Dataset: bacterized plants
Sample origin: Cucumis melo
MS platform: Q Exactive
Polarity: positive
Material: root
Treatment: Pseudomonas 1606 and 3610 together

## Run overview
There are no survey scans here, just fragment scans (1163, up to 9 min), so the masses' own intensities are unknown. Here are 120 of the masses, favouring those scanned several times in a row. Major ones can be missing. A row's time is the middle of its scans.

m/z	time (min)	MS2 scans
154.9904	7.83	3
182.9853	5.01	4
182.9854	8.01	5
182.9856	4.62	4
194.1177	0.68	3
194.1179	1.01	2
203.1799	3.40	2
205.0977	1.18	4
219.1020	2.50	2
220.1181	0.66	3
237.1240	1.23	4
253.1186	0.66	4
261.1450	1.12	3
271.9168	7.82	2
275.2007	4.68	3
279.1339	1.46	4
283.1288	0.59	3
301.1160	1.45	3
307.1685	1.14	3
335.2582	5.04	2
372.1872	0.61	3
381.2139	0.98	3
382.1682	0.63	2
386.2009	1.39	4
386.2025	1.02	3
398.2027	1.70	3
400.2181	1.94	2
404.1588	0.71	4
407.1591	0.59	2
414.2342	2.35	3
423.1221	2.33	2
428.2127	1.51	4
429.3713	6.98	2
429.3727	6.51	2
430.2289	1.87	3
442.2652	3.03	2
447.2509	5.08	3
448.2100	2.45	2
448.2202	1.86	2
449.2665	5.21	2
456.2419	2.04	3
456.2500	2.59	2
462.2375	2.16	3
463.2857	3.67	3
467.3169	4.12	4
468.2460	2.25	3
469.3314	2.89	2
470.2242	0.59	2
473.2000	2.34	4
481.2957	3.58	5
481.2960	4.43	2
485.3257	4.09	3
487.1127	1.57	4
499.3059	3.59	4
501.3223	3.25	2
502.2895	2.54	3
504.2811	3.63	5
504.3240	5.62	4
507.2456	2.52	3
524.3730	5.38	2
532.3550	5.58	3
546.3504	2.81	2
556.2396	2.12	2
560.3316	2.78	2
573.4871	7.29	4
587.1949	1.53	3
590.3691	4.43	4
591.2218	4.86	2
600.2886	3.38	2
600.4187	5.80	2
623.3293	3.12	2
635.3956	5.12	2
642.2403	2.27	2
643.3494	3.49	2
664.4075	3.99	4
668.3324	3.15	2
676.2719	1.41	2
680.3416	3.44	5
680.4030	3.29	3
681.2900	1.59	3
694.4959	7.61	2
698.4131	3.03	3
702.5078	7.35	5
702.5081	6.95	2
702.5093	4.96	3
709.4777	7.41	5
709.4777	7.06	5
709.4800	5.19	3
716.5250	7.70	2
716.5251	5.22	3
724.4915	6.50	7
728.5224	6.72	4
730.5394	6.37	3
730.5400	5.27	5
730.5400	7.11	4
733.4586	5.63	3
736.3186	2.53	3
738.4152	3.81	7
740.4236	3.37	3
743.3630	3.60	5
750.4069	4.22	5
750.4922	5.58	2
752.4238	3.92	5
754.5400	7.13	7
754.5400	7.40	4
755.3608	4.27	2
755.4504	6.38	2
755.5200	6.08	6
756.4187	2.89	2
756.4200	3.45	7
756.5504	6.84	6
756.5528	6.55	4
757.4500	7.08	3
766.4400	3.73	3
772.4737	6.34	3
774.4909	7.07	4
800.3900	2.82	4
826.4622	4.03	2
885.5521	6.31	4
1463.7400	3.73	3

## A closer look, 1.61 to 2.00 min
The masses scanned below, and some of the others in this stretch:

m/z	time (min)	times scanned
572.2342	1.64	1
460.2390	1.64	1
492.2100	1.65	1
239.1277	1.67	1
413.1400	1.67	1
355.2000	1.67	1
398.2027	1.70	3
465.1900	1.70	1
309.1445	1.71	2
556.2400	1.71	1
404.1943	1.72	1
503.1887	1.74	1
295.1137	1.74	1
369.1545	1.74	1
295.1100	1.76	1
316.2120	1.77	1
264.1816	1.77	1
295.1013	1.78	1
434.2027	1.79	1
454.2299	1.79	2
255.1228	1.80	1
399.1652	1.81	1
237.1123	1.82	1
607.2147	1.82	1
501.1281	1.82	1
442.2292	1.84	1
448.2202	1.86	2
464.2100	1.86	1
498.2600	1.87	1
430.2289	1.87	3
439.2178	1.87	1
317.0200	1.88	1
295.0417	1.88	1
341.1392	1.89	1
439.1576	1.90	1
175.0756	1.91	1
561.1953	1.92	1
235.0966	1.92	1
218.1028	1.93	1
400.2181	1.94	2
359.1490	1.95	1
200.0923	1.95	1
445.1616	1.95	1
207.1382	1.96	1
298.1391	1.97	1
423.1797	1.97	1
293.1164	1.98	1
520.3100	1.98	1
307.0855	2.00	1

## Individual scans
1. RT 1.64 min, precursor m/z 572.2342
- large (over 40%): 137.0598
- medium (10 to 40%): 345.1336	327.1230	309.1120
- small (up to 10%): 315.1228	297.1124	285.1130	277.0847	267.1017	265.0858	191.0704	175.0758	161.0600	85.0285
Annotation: C26H38NO13+; most likely C26H34O13 as [M+NH4]+. No structure assigned.
Annotated peaks: 345.1336: C19H21O6+; 315.1228: C18H19O5+; 309.1120: C19H17O4+; 297.1124: C18H17O4+; 285.1130: C17H17O4+; 191.0704: C11H11O3+; 137.0598: C8H9O2+; 85.0285: C4H5O2+
Candidates for C26H34O13 [M+NH4]+, with the chance of each: 0.06 COc1cc(C2OCC(O)(Cc3ccc(OC4OC(CO)C(O)C(O)C4O)c(OC)c3)C2(O)CO)ccc1O; 0.04 COc1cc(CC2(O)COC(c3ccc(OC4OC(CO)C(O)C(O)C4O)c(OC)c3)C2(O)CO)ccc1O; 0.90 something else

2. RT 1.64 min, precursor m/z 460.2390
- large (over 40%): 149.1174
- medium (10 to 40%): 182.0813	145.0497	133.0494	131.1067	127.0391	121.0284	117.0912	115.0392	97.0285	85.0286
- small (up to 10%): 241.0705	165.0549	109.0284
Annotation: C18H38NO12+; most likely C18H34O12 as [M+NH4]+. No structure assigned.
Annotated peaks: 182.0813: C9H12NO3+; 165.0549: C9H9O3+; 149.1174: C7H17O3+; 145.0497: C6H9O4+; 133.0494: C5H9O4+; 131.1067: C7H15O2+; 127.0391: C6H7O3+; 121.0284: C7H5O2+; 117.0912: C6H13O2+; 115.0392: C5H7O3+; 97.0285: C5H5O2+; 85.0286: C4H5O2+

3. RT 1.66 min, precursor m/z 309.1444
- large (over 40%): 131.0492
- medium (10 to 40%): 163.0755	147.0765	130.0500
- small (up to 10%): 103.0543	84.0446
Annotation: Level 2: C15H20N2O5 | [M+H]+ | NC(=O)CCC(NCC=Cc1ccc(O)c(OC)c1)C(=O)O No standard was run, so an isomer is possible.
Annotated peaks: 163.0755: C10H11O2+ from *CC=Cc1ccc(O)c(OC)c1; 147.0765: C5H11N2O3+ from *NC(CCC(N)=O)C(=O)O; 131.0492: C9H7O+; 130.0500: C5H8NO3+ from *C(CCC(N)=O)C(=O)O; 103.0543: C8H7+; 84.0446: C4H6NO+

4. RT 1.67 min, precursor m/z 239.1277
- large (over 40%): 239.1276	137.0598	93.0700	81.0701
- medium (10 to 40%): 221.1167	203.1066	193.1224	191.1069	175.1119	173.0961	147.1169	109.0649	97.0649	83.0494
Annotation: C13H19O4+; most likely C13H18O4 as [M+H]+. No structure assigned.
Annotated peaks: 239.1276: precursor; 221.1167: C13H17O3+ loss of H2O; 203.1066: C13H15O2+ loss of 2 H2O; 193.1224: C12H17O2+ loss of CH2O2; 191.1069: C12H15O2+ loss of CH4O2; 175.1119: C12H15O+ loss of CH2O2 + H2O; 173.0961: C12H13O+; 147.1169: C11H15+ loss of C2H4O4; 137.0598: C8H9O2+; 109.0649: C7H9O+; 97.0649: C6H9O+; 93.0700: C7H9+; 83.0494: C5H7O+; 81.0701: C6H9+

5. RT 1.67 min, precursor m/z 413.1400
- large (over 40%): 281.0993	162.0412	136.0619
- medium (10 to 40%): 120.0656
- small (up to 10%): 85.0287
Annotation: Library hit: N6-Threonylcarbamoyladenosine; C15H20N6O8; [M+H]+; CC(O)C(NC(=O)Nc1ncnc2c1ncn2C1OC(CO)C(O)C1O)C(=O)O.
Annotated peaks: 281.0993: C10H13N6O4+ from *n1cnc2c(NC(=O)NC(C(=O)O)C(C)O)ncnc21; 162.0412: C6H4N5O+; 136.0619: C5H6N5+ protonated adenine; 120.0656: C4H10NO3+ from *NC(C(=O)O)C(C)O; 85.0287: C4H5O2+

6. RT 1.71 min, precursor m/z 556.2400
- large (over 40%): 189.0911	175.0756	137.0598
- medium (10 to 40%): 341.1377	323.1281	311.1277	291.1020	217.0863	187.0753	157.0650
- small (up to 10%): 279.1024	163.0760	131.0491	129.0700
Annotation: [M+NH4]+ of C26H34O12; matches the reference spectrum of COc1cc(C(O)C2COC(c3ccc(OC4OC(CO)C(O)C(O)C4O)c(OC)c3)C2CO)ccc1O. Regioisomers cannot be ruled out by MS2.
Annotated peaks: 291.1020: C19H15O3+; 279.1024: C18H15O3+; 217.0863: C13H13O3+; 189.0911: C12H13O2+; 187.0753: C12H11O2+; 175.0756: C11H11O2+; 163.0760: C10H11O2+; 157.0650: C11H9O+; 137.0598: C8H9O2+

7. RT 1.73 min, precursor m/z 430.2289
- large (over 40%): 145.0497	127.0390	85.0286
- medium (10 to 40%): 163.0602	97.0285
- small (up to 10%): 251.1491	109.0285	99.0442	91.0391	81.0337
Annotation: C17H36NO11+; most likely C17H32O11 as [M+NH4]+. No structure assigned. Likely class: Fatty Acyls.
Annotated peaks: 163.0602: C6H11O5+; 145.0497: C6H9O4+; 127.0390: C6H7O3+; 109.0285: C6H5O2+; 99.0442: C5H7O2+; 97.0285: C5H5O2+; 91.0391: C3H7O3+; 85.0286: C4H5O2+
Candidates for C17H32O11 [M+NH4]+, with the chance of each: 0.07 CCCCCOC1OC(CO)C(OC2OC(CO)C(O)C(O)C2O)C(O)C1O; 0.04 CCCC(C)OC1OC(COC2OC(CO)C(O)C(O)C2O)C(O)C(O)C1O; 0.03 Isopentyl gentiobioside, CC(C)CCOC1OC(COC2OC(CO)C(O)C(O)C2O)C(O)C(O)C1O; 0.86 something else

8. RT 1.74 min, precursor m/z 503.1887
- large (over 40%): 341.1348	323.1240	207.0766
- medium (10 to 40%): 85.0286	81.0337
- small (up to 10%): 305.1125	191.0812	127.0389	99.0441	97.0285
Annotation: C21H31N2O12+; most likely C21H30N2O12 as [M+H]+. No structure assigned.
Annotated peaks: 341.1348: C15H21N2O7+; 323.1240: C15H19N2O6+; 305.1125: C15H17N2O5+; 207.0766: C10H11N2O3+; 191.0812: C10H11N2O2+; 127.0389: C6H7O3+; 99.0441: C5H7O2+; 97.0285: C5H5O2+; 85.0286: C4H5O2+; 81.0337: C5H5O+

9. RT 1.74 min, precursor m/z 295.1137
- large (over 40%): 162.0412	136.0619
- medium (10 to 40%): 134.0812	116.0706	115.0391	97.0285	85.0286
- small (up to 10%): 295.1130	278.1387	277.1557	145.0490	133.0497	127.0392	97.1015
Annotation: C11H15N6O4+; most likely C11H14N6O4 as [M+H]+. No structure assigned.
Annotated peaks: 295.1130: precursor; 162.0412: C6H4N5O+; 145.0490: C6H9O4+; 136.0619: C5H6N5+; 134.0812: C5H12NO3+; 133.0497: C5H9O4+; 127.0392: C6H7O3+; 116.0706: C5H10NO2+; 115.0391: C5H7O3+; 97.1015: C7H13+; 97.0285: C5H5O2+; 85.0286: C4H5O2+
Candidates for C11H14N6O4 [M+H]+, with the chance of each: 0.21 COC(=O)C(NC(=O)Nc1ncnc2nc[nH]c12)C(C)O (in silico); 0.79 something else

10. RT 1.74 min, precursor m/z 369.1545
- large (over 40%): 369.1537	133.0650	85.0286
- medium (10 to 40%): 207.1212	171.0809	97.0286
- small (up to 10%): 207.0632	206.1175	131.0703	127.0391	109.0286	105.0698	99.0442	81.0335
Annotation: Composition C18H25O8+; not identified further.
Annotated peaks: 369.1537: precursor; 171.0809: C12H11O+; 133.0650: C9H9O+; 131.0703: C6H11O3+; 127.0391: C6H7O3+; 109.0286: C6H5O2+; 105.0698: C8H9+; 99.0442: C5H7O2+; 97.0286: C5H5O2+; 85.0286: C4H5O2+; 81.0335: C5H5O+

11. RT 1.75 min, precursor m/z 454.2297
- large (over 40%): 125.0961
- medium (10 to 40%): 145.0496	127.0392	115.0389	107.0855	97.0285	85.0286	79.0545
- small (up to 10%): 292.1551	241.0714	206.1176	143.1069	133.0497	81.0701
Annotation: C19H36NO11+; most likely C19H32O11 as [M+NH4]+. No structure assigned. Likely class: Fatty Acyls.
Annotated peaks: 206.1176: C12H16NO2+; 145.0496: C6H9O4+; 143.1069: C8H15O2+; 133.0497: C5H9O4+; 127.0392: C6H7O3+; 125.0961: C8H13O+; 115.0389: C5H7O3+; 107.0855: C8H11+; 97.0285: C5H5O2+; 85.0286: C4H5O2+; 81.0701: C6H9+; 79.0545: C6H7+
Candidates for C19H32O11 [M+NH4]+, with the chance of each: 0.15 CC(=O)CCC=C(C)COC1OC(COC2OCC(O)(CO)C2O)C(O)C(O)C1O (in silico); 0.85 something else

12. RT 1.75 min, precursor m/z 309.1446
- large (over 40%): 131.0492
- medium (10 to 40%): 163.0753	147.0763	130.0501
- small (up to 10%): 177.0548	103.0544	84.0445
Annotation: [M+H]+ of C15H20N2O5; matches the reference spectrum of NC(=O)CCC(NCC=Cc1ccc(O)c(OC)c1)C(=O)O.
Annotated peaks: 163.0753: C10H11O2+ from *CC=Cc1ccc(O)c(OC)c1; 147.0763: C5H11N2O3+ from *NC(CCC(N)=O)C(=O)O; 131.0492: C9H7O+; 130.0501: C5H8NO3+ from *C(CCC(N)=O)C(=O)O; 103.0544: C8H7+; 84.0445: C4H6NO+

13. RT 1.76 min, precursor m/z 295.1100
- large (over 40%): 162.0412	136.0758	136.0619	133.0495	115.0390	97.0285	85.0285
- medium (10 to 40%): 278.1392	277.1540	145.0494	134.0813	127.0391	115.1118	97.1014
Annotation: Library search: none. Formula: undetermined. By mass alone: 136.0619 C5H6N5+, 134.0813 C5H12NO3+, 127.0391 C6H7O3+, 115.1118 C7H15O+, 115.0390 C5H7O3+, 97.1014 C7H13+, 97.0285 C5H5O2+, 85.0285 C4H5O2+. Often a marker: 136.0619 (protonated adenine); isomers are possible.

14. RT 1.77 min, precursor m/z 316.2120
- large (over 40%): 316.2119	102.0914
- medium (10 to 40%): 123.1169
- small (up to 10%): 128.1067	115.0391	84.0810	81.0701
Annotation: C16H30NO5+; most likely C16H29NO5 as [M+H]+. No structure assigned. Likely class: Fatty Acyls.
Annotated peaks: 316.2119: precursor; 123.1169: C9H15+; 115.0391: C5H7O3+; 102.0914: C5H12NO+; 84.0810: C5H10N+; 81.0701: C6H9+
Candidates for C16H29NO5 [M+H]+, with the chance of each: 0.11 COC(=O)CCC(=O)OCCN1C(C)(C)CC(O)CC1(C)C; 0.03 CC1(C)CC(OC(=O)CCCC(=O)O)CC(C)(C)N1CCO (in silico); 0.03 COC(=O)CCC(=O)OC1CC(C)(C)N(CCO)C(C)(C)C1 (in silico); 0.83 something else

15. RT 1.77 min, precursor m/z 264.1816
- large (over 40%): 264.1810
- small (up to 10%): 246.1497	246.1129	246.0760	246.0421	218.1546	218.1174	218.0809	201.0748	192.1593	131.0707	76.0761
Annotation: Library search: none. Formula: undetermined. By mass alone: 131.0707 C6H11O3+, 76.0761 C3H10NO+.

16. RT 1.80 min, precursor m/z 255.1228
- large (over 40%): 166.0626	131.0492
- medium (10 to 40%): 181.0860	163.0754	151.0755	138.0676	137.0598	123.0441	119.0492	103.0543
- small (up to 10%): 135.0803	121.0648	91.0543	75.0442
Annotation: Composition C13H19O5+; not identified further.
Annotated peaks: 181.0860: C10H13O3+ loss of C3H6O2; 166.0626: C9H10O3+•; 163.0754: C10H11O2+ loss of C3H8O3; 151.0755: C9H11O2+; 138.0676: C8H10O2+•; 137.0598: C8H9O2+; 135.0803: C9H11O+; 131.0492: C9H7O+; 123.0441: C7H7O2+; 121.0648: C8H9O+; 119.0492: C8H7O+; 103.0543: C8H7+; 91.0543: C7H7+; 75.0442: C3H7O2+

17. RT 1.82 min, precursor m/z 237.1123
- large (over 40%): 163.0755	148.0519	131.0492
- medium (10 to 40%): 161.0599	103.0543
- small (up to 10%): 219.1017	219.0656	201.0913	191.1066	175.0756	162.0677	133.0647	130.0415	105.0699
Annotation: Composition C13H17O4+; not identified further.
Annotated peaks: 163.0755: C10H11O2+ loss of C3H6O2; 161.0599: C10H9O2+ loss of C3H8O2; 148.0519: C9H8O2+•; 133.0647: C9H9O+; 131.0492: C9H7O+; 105.0699: C8H9+; 103.0543: C8H7+

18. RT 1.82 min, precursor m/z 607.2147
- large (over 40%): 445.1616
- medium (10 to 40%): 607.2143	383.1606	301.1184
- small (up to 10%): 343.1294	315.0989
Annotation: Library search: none. Ranked ion formulas (unconfirmed): C28H35N2O13+, score 0.38. Losses from the precursor: C6H10O5 to 445.1616.

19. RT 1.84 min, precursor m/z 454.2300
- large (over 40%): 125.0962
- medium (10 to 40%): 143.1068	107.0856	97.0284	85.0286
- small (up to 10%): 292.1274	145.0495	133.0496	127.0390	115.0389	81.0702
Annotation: C19H36NO11+; most likely C19H32O11 as [M+NH4]+. No structure assigned.
Annotated peaks: 145.0495: C6H9O4+; 143.1068: C8H15O2+; 133.0496: C5H9O4+; 127.0390: C6H7O3+; 125.0962: C8H13O+; 115.0389: C5H7O3+; 107.0856: C8H11+; 97.0284: C5H5O2+; 85.0286: C4H5O2+; 81.0702: C6H9+
Candidates for C19H32O11 [M+NH4]+, with the chance of each: 0.15 CC(=O)CCC=C(C)COC1OC(COC2OCC(O)(CO)C2O)C(O)C(O)C1O (in silico); 0.85 something else

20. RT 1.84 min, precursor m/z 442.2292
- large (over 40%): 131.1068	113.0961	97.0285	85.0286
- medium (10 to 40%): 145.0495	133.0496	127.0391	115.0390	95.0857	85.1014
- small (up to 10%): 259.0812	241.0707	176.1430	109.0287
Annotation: C18H36NO11+; most likely C18H32O11 as [M+NH4]+. No structure assigned.
Annotated peaks: 176.1430: C12H18N+; 145.0495: C6H9O4+; 133.0496: C5H9O4+; 131.1068: C7H15O2+; 127.0391: C6H7O3+; 115.0390: C5H7O3+; 113.0961: C7H13O+; 109.0287: C6H5O2+; 97.0285: C5H5O2+; 95.0857: C7H11+; 85.1014: C6H13+; 85.0286: C4H5O2+

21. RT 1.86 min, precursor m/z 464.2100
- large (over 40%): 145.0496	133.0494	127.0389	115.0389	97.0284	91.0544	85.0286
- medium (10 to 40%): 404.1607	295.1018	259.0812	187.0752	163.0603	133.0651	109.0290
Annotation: Composition C18H35NNaO11+; not identified further. This ion alone may not settle the call.
Annotated peaks: 187.0752: C12H11O2+; 163.0603: C6H11O5+; 145.0496: C6H9O4+; 133.0651: C9H9O+; 133.0494: C5H9O4+; 127.0389: C6H7O3+; 115.0389: C5H7O3+; 109.0290: C6H5O2+; 97.0284: C5H5O2+; 91.0544: C7H7+; 85.0286: C4H5O2+

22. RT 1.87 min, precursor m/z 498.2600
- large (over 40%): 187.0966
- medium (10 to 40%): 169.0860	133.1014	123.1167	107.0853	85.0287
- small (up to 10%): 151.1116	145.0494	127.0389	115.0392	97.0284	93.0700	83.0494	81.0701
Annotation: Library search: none. Ranked ion formulas (unconfirmed): C27H36N3O6+, score 0.15; C25H41NO7P+, score 0.09. By mass alone: 133.1014 C10H13+, 123.1167 C9H15+, 107.0853 C8H11+, 93.0700 C7H9+, 85.0287 C4H5O2+, 83.0494 C5H7O+, 81.0701 C6H9+.

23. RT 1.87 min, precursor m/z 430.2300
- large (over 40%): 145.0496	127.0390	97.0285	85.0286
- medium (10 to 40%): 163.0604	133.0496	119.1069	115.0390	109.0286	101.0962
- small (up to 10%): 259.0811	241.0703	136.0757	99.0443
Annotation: C17H36NO11+; most likely C17H32O11 as [M+NH4]+. No structure assigned. Likely class: Fatty Acyls.
Annotated peaks: 163.0604: C6H11O5+; 145.0496: C6H9O4+; 133.0496: C5H9O4+; 127.0390: C6H7O3+; 119.1069: C6H15O2+; 115.0390: C5H7O3+; 109.0286: C6H5O2+; 101.0962: C6H13O+; 97.0285: C5H5O2+; 85.0286: C4H5O2+

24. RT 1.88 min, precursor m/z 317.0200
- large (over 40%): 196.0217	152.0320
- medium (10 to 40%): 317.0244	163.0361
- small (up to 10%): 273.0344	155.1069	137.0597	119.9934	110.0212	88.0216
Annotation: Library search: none. Formula: undetermined.

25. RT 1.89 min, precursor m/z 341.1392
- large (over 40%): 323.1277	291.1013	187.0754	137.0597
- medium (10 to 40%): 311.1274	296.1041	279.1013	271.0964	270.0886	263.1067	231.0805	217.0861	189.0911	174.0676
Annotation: Composition C20H21O5+; not identified further.
Annotated peaks: 323.1277: C20H19O4+ loss of H2O; 311.1274: C19H19O4+ loss of CH2O; 296.1041: C18H16O4+•; 291.1013: C19H15O3+; 279.1013: C18H15O3+ loss of C2H6O2; 271.0964: C16H15O4+ loss of C4H6O; 270.0886: C16H14O4+•; 263.1067: C18H15O2+ loss of C2H6O3; 231.0805: C17H11O+; 217.0861: C13H13O3+; 189.0911: C12H13O2+; 187.0754: C12H11O2+; 174.0676: C11H10O2+•; 137.0597: C8H9O2+

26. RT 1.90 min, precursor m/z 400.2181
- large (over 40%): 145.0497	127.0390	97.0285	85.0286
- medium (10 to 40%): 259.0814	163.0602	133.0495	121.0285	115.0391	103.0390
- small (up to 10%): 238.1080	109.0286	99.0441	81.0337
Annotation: C16H34NO10+; most likely C16H30O10 as [M+NH4]+. No structure assigned. Likely class: Fatty Acyls.
Annotated peaks: 163.0602: C6H11O5+; 145.0497: C6H9O4+; 133.0495: C5H9O4+; 127.0390: C6H7O3+; 121.0285: C7H5O2+; 115.0391: C5H7O3+; 109.0286: C6H5O2+; 103.0390: C4H7O3+; 99.0441: C5H7O2+; 97.0285: C5H5O2+; 85.0286: C4H5O2+; 81.0337: C5H5O+
Candidates for C16H30O10 [M+NH4]+, with the chance of each: 0.13 CC(C)CCOC1OC(COC2OCC(O)C(O)C2O)C(O)C(O)C1O; 0.07 CCCCCOC1OC(COC2OCC(O)C(O)C2O)C(O)C(O)C1O (in silico); 0.80 something else

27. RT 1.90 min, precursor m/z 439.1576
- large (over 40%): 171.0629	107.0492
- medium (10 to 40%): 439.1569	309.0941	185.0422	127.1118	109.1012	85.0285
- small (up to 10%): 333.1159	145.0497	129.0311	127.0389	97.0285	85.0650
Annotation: C19H28NaO10+; most likely C19H28O10 as [M+Na]+. No structure assigned.
Annotated peaks: 439.1569: precursor; 333.1159: C12H22NaO9+; 309.0941: C13H18NaO7+; 185.0422: C6H10NaO5+; 171.0629: C6H12NaO4+; 145.0497: C6H9O4+; 129.0311: C7H6NaO+; 127.1118: C8H15O+; 109.1012: C8H13+; 107.0492: C7H7O+; 97.0285: C5H5O2+; 85.0650: C5H9O+; 85.0285: C4H5O2+

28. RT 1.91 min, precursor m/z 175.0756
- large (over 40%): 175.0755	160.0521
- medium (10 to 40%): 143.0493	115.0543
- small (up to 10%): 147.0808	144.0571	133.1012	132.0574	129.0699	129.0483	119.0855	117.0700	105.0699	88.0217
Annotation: Composition C11H11O2+; not identified further.
Annotated peaks: 175.0755: precursor; 160.0521: C10H8O2+•; 147.0808: C10H11O+ loss of CO; 144.0571: C10H8O+•; 143.0493: C10H7O+ loss of CH4O; 119.0855: C9H11+ loss of C2O2; 117.0700: C9H9+ loss of C2H2O2; 115.0543: C9H7+ loss of C2H4O2

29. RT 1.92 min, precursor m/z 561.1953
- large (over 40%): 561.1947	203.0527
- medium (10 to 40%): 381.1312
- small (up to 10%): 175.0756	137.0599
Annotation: Putatively Tanegoside (Not validated) (C26H34O12, [M+Na]+): COc1cc(C2OCC(C(OC3OC(CO)C(O)C(O)C3O)c3ccc(O)c(OC)c3)C2CO)ccc1O A positional isomer or stereoisomer could give the same spectrum. Class: Lignan glycosides.
Annotated peaks: 561.1947: precursor; 381.1312: C20H22NaO6+; 203.0527: C6H12NaO6+; 175.0756: C11H11O2+; 137.0599: C8H9O2+

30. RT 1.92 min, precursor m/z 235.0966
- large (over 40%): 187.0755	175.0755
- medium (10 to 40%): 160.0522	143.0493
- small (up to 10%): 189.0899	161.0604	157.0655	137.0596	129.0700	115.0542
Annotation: Composition C13H15O4+; not identified further.
Annotated peaks: 187.0755: C12H11O2+ loss of CH4O2; 175.0755: C11H11O2+ loss of C2H4O2; 160.0522: C10H8O2+•; 143.0493: C10H7O+ loss of C3H8O3; 115.0542: C9H7+
Candidates for C13H16O5 [M+H-H2O]+, with the chance of each: 0.11 COc1cc(C2OCC3C(O)OCC23)ccc1O (in silico); 0.89 something else

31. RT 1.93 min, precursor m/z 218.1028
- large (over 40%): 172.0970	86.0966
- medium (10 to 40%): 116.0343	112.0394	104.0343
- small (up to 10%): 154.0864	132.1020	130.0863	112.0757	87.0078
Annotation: C9H16NO5+; most likely C9H15NO5 as [M+H]+. No structure assigned. Likely class: Carboxylic acids and derivatives.
Annotated peaks: 172.0970: C8H14NO3+ loss of CH2O2; 154.0864: C8H12NO2+ loss of CH2O2 + H2O; 116.0343: C4H6NO3+; 112.0394: C5H6NO2+; 104.0343: C3H6NO3+; 86.0966: C5H12N+
Candidates for C9H15NO5 [M+H]+, with the chance of each: 0.20 2-[(2-carboxyacetyl)amino]-4-methylpentanoic acid, CC(C)CC(NC(=O)CC(=O)O)C(=O)O (in silico); 0.80 something else

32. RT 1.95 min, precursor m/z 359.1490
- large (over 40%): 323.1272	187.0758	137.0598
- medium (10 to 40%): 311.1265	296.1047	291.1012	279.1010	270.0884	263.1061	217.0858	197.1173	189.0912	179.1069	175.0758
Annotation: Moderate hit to pinoresinol, COc1cc(C2OCC3C(c4ccc(O)c(OC)c4)OCC23)ccc1O; C20H22O6 as [M+H]+. The formula is firmer than the structure.
Annotated peaks: 323.1272: C20H19O4+ loss of 2 H2O; 311.1265: C19H19O4+ loss of CH4O2; 296.1047: C18H16O4+•; 291.1012: C19H15O3+; 279.1010: C18H15O3+; 270.0884: C16H14O4+•; 263.1061: C18H15O2+; 217.0858: C13H13O3+; 189.0912: C12H13O2+; 187.0758: C12H11O2+; 175.0758: C11H11O2+; 137.0598: C8H9O2+

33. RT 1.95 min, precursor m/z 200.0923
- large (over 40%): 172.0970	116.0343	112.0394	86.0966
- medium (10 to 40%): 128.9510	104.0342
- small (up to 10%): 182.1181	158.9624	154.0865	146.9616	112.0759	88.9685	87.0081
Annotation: Appears at about the same time as scan 31, and together they fit one molecule, C9H15NO5, as [M+H]+ there and [M+H-H2O]+ here. That would make the ion C9H14NO4+.
Annotated peaks: 172.0970: C8H14NO3+ loss of CO; 154.0865: C8H12NO2+ loss of CH2O2; 116.0343: C4H6NO3+ loss of C5H8O; 112.0759: C6H10NO+ loss of C3H4O3; 112.0394: C5H6NO2+ loss of C4H8O2; 104.0342: C3H6NO3+ loss of C6H8O; 86.0966: C5H12N+

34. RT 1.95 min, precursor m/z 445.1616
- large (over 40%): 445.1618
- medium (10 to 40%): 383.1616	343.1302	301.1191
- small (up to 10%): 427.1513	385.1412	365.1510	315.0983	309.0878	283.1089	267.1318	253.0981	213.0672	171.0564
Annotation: C17H30N2NaO8S+; most likely C17H30N2O8S as [M+Na]+. No structure assigned. This ion alone may not settle the call.
Annotated peaks: 445.1618: precursor; 427.1513: C17H28N2NaO7S+ loss of H2O; 385.1412: C15H26N2NaO6S+ loss of C2H4O2; 383.1616: C16H28N2NaO5S+ loss of CH2O3; 365.1510: C16H26N2NaO4S+ loss of CH4O4; 343.1302: C13H24N2NaO5S+; 315.0983: C11H20N2NaO5S+; 309.0878: C12H18N2NaO4S+; 283.1089: C11H20N2NaO3S+; 253.0981: C10H18N2NaO2S+

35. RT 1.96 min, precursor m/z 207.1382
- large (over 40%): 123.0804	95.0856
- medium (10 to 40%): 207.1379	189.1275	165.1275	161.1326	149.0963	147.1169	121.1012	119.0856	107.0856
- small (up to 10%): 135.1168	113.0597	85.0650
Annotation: Composition C13H19O2+; not identified further.
Annotated peaks: 207.1379: precursor; 189.1275: C13H17O+ loss of H2O; 165.1275: C11H17O+ loss of C2H2O; 161.1326: C12H17+ loss of CH2O2; 149.0963: C10H13O+ loss of C3H6O; 147.1169: C11H15+ loss of C2H4O2; 135.1168: C10H15+ loss of C3H4O2; 123.0804: C8H11O+ loss of C5H8O; 121.1012: C9H13+ loss of C4H6O2; 119.0856: C9H11+ loss of C4H8O2; 113.0597: C6H9O2+ loss of C7H10; 107.0856: C8H11+; 95.0856: C7H11+; 85.0650: C5H9O+

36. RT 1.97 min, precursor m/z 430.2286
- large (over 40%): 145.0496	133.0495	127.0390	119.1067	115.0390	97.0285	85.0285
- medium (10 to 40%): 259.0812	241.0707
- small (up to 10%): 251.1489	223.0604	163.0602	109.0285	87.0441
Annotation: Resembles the [M+NH4]+ spectrum of 3-Hexenylvicianoside (CCC=CCCOC1OC(COC2OCC(O)C(O)C2O)C(O)C(O)C1O, m/z 412.2177); the precursor differs by +H2O. Ion formula C17H36NO11+. The formula is firmer than the structure.
Annotated peaks: 251.1489: C11H23O6+; 223.0604: C11H11O5+; 163.0602: C6H11O5+; 145.0496: C6H9O4+; 133.0495: C5H9O4+; 127.0390: C6H7O3+; 119.1067: C6H15O2+; 115.0390: C5H7O3+; 109.0285: C6H5O2+; 97.0285: C5H5O2+; 87.0441: C4H7O2+; 85.0285: C4H5O2+

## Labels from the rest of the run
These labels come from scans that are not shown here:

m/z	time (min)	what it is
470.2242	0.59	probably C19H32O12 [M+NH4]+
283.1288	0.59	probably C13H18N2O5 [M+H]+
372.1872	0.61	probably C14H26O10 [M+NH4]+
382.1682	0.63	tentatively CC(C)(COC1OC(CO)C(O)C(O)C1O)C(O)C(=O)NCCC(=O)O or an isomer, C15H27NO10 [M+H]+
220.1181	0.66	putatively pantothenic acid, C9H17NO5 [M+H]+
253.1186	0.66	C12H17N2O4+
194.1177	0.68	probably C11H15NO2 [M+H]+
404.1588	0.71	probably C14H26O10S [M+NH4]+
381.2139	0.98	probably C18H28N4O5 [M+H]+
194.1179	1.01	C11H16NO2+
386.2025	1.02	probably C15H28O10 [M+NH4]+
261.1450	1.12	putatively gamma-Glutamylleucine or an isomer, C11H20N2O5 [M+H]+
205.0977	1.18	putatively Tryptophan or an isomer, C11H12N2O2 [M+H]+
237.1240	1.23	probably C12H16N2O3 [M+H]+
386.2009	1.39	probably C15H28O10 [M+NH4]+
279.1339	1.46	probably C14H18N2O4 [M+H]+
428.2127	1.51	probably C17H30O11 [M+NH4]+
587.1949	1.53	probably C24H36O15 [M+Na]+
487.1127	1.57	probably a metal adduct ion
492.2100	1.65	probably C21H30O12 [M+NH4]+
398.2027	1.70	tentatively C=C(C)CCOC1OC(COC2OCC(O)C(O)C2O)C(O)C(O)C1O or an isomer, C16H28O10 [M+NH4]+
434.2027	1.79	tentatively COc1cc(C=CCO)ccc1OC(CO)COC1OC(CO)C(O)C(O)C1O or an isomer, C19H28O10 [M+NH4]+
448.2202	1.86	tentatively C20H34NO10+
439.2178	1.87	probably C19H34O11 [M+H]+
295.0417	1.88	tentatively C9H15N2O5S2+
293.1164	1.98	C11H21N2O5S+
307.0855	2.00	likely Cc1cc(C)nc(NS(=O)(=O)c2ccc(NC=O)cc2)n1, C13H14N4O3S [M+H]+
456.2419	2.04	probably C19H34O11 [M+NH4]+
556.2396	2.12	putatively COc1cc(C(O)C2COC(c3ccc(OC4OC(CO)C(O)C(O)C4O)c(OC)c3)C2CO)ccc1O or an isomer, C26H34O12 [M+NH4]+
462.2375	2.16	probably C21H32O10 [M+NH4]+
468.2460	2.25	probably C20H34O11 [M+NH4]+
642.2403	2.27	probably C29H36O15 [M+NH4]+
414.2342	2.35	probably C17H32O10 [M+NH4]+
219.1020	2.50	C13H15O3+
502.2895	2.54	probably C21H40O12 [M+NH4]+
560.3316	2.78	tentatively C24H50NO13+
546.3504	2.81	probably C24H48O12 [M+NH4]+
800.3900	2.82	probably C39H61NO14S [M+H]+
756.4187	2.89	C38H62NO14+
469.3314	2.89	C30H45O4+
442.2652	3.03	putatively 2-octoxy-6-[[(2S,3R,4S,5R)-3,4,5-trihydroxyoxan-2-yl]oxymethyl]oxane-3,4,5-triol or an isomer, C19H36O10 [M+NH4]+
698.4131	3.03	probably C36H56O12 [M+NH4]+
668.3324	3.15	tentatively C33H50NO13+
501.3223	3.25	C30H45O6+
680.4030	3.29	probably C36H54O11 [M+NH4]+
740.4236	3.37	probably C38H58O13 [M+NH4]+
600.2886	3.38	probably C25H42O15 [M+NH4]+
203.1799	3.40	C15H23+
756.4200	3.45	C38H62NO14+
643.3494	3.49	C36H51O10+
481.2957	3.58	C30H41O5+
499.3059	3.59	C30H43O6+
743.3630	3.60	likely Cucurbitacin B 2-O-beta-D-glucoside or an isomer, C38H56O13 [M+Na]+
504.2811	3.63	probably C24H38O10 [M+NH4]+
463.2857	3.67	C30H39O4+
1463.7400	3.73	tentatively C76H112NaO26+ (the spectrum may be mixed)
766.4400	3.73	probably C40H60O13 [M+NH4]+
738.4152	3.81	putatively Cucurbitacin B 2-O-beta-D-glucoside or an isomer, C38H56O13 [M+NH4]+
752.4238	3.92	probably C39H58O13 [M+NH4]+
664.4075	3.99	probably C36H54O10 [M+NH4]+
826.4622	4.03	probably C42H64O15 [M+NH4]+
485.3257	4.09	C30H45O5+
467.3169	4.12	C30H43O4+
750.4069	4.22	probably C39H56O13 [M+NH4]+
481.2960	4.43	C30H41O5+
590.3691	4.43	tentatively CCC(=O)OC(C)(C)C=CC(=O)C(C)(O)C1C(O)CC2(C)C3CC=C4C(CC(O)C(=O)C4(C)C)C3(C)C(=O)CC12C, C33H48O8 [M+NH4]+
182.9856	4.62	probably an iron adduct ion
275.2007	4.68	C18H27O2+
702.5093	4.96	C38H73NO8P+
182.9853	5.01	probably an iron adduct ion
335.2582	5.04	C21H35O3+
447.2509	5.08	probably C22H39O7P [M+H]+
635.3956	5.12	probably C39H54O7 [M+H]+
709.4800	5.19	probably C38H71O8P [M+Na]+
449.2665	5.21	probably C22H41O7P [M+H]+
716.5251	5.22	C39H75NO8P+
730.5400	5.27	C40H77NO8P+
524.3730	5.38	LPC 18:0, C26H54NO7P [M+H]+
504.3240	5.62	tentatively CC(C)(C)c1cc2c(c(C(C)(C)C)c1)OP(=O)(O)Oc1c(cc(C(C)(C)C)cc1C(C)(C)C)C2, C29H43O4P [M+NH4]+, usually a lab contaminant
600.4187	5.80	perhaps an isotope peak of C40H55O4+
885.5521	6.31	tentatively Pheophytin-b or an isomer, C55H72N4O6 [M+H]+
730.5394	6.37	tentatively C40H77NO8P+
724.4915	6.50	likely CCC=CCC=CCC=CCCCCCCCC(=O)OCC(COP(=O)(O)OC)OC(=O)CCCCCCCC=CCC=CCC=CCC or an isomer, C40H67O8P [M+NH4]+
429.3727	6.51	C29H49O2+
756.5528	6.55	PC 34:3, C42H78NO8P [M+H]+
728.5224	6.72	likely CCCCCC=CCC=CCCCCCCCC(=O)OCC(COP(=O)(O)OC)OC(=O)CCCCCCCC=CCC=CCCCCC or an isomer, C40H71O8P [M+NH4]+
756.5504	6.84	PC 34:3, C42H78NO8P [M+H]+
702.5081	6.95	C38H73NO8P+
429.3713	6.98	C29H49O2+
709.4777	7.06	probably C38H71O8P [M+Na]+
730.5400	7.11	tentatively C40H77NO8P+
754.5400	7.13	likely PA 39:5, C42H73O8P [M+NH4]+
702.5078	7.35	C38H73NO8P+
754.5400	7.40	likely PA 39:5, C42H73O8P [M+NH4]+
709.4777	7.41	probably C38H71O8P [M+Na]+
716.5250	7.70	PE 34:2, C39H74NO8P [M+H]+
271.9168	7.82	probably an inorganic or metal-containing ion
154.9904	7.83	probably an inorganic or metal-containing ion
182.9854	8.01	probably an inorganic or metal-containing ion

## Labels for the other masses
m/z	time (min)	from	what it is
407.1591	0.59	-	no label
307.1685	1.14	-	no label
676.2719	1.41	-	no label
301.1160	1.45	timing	probably [M+Na]+ of the molecule that gives 279.1339 (C14H18N2O4)
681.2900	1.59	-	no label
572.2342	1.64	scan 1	probably C26H34O13 [M+NH4]+
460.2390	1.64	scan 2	probably C18H34O12 [M+NH4]+
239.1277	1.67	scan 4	probably C13H18O4 [M+H]+
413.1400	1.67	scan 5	putatively N6-Threonylcarbamoyladenosine, C15H20N6O8 [M+H]+
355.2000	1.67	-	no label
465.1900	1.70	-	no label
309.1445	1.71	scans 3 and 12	putatively COc1cc(C=CCNC(CCC(N)=O)C(=O)O)ccc1O, C15H20N2O5 [M+H]+
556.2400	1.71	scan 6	putatively COc1cc(C(O)C2COC(c3ccc(OC4OC(CO)C(O)C(O)C4O)c(OC)c3)C2CO)ccc1O or an isomer, C26H34O12 [M+NH4]+
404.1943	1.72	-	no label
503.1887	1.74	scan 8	probably C21H30N2O12 [M+H]+
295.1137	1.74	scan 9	probably C11H14N6O4 [M+H]+
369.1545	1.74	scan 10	C18H25O8+
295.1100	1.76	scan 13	no label
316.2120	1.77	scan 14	probably C16H29NO5 [M+H]+
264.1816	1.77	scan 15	no label
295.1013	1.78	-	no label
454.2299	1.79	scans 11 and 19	probably C19H32O11 [M+NH4]+
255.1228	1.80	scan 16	C13H19O5+
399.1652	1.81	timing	probably [M+H-H2O]+ of the molecule that gives 434.2027 (tentatively COc1cc(C=CCO)ccc1OC(CO)COC1OC(CO)C(O)C(O)C1O or an isomer)
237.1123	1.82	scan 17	C13H17O4+
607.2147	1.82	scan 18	no label
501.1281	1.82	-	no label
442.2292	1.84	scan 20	probably C18H32O11 [M+NH4]+
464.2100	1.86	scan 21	probably C18H35NNaO11+
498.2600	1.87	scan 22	no label
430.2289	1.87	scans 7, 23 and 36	probably C17H32O11 [M+NH4]+
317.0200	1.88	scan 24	no label
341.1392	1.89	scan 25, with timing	probably [M+H-H2O]+ of the molecule that gives 359.1490 (tentatively pinoresinol or an isomer)
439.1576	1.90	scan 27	probably C19H28O10 [M+Na]+
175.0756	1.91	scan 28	C11H11O2+
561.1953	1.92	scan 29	putatively Tanegoside (Not validated) or an isomer, C26H34O12 [M+Na]+
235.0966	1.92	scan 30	C13H15O4+
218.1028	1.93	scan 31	probably C9H15NO5 [M+H]+
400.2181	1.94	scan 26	probably C16H30O10 [M+NH4]+
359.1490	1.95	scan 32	tentatively pinoresinol or an isomer, C20H22O6 [M+H]+
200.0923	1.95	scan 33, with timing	probably [M+H-H2O]+ of the molecule that gives 218.1028 (C9H15NO5)
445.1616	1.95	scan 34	probably C17H30N2O8S [M+Na]+
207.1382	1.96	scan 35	C13H19O2+
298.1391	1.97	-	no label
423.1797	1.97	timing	probably [M+H]+ of the molecule that gives 445.1616 (C17H30N2O8S)
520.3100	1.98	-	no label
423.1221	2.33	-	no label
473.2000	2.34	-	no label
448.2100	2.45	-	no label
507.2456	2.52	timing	probably [M+Na]+ of the molecule that gives 502.2895 (C21H40O12)
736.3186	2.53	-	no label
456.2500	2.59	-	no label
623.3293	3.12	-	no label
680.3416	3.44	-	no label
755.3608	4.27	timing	probably [M+Na]+ of the molecule that gives 750.4069 (C39H56O13)
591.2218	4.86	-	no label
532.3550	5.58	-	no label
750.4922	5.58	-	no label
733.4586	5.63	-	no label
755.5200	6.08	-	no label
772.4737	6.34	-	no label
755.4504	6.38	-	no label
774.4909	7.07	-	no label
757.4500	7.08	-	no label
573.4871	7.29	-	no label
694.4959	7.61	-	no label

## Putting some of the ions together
- At 1.46 min, 2 masses probably come from one molecule, C14H18N2O4: 279.1339 [M+H]+ and 301.1160 [M+Na]+.
- At 1.79 min, 2 masses probably come from one molecule, tentatively COc1cc(C=CCO)ccc1OC(CO)COC1OC(CO)C(O)C(O)C1O or an isomer (C19H28O10): 434.2027 [M+NH4]+ and 399.1652 [M+H-H2O]+.
- At 1.93 min, 2 masses probably come from one molecule, C9H15NO5: 218.1028 [M+H]+ and 200.0923 [M+H-H2O]+.
- At 1.95 min, 2 masses probably come from one molecule, tentatively pinoresinol or an isomer (C20H22O6): 359.1490 [M+H]+ and 341.1392 [M+H-H2O]+.
- At 1.95 min, 2 masses probably come from one molecule, C17H30N2O8S: 445.1616 [M+Na]+ and 423.1797 [M+H]+.
- At 2.54 min, 2 masses probably come from one molecule, C21H40O12: 502.2895 [M+NH4]+ and 507.2456 [M+Na]+.
- At 4.22 min, 2 masses probably come from one molecule, C39H56O13: 750.4069 [M+NH4]+ and 755.3608 [M+Na]+.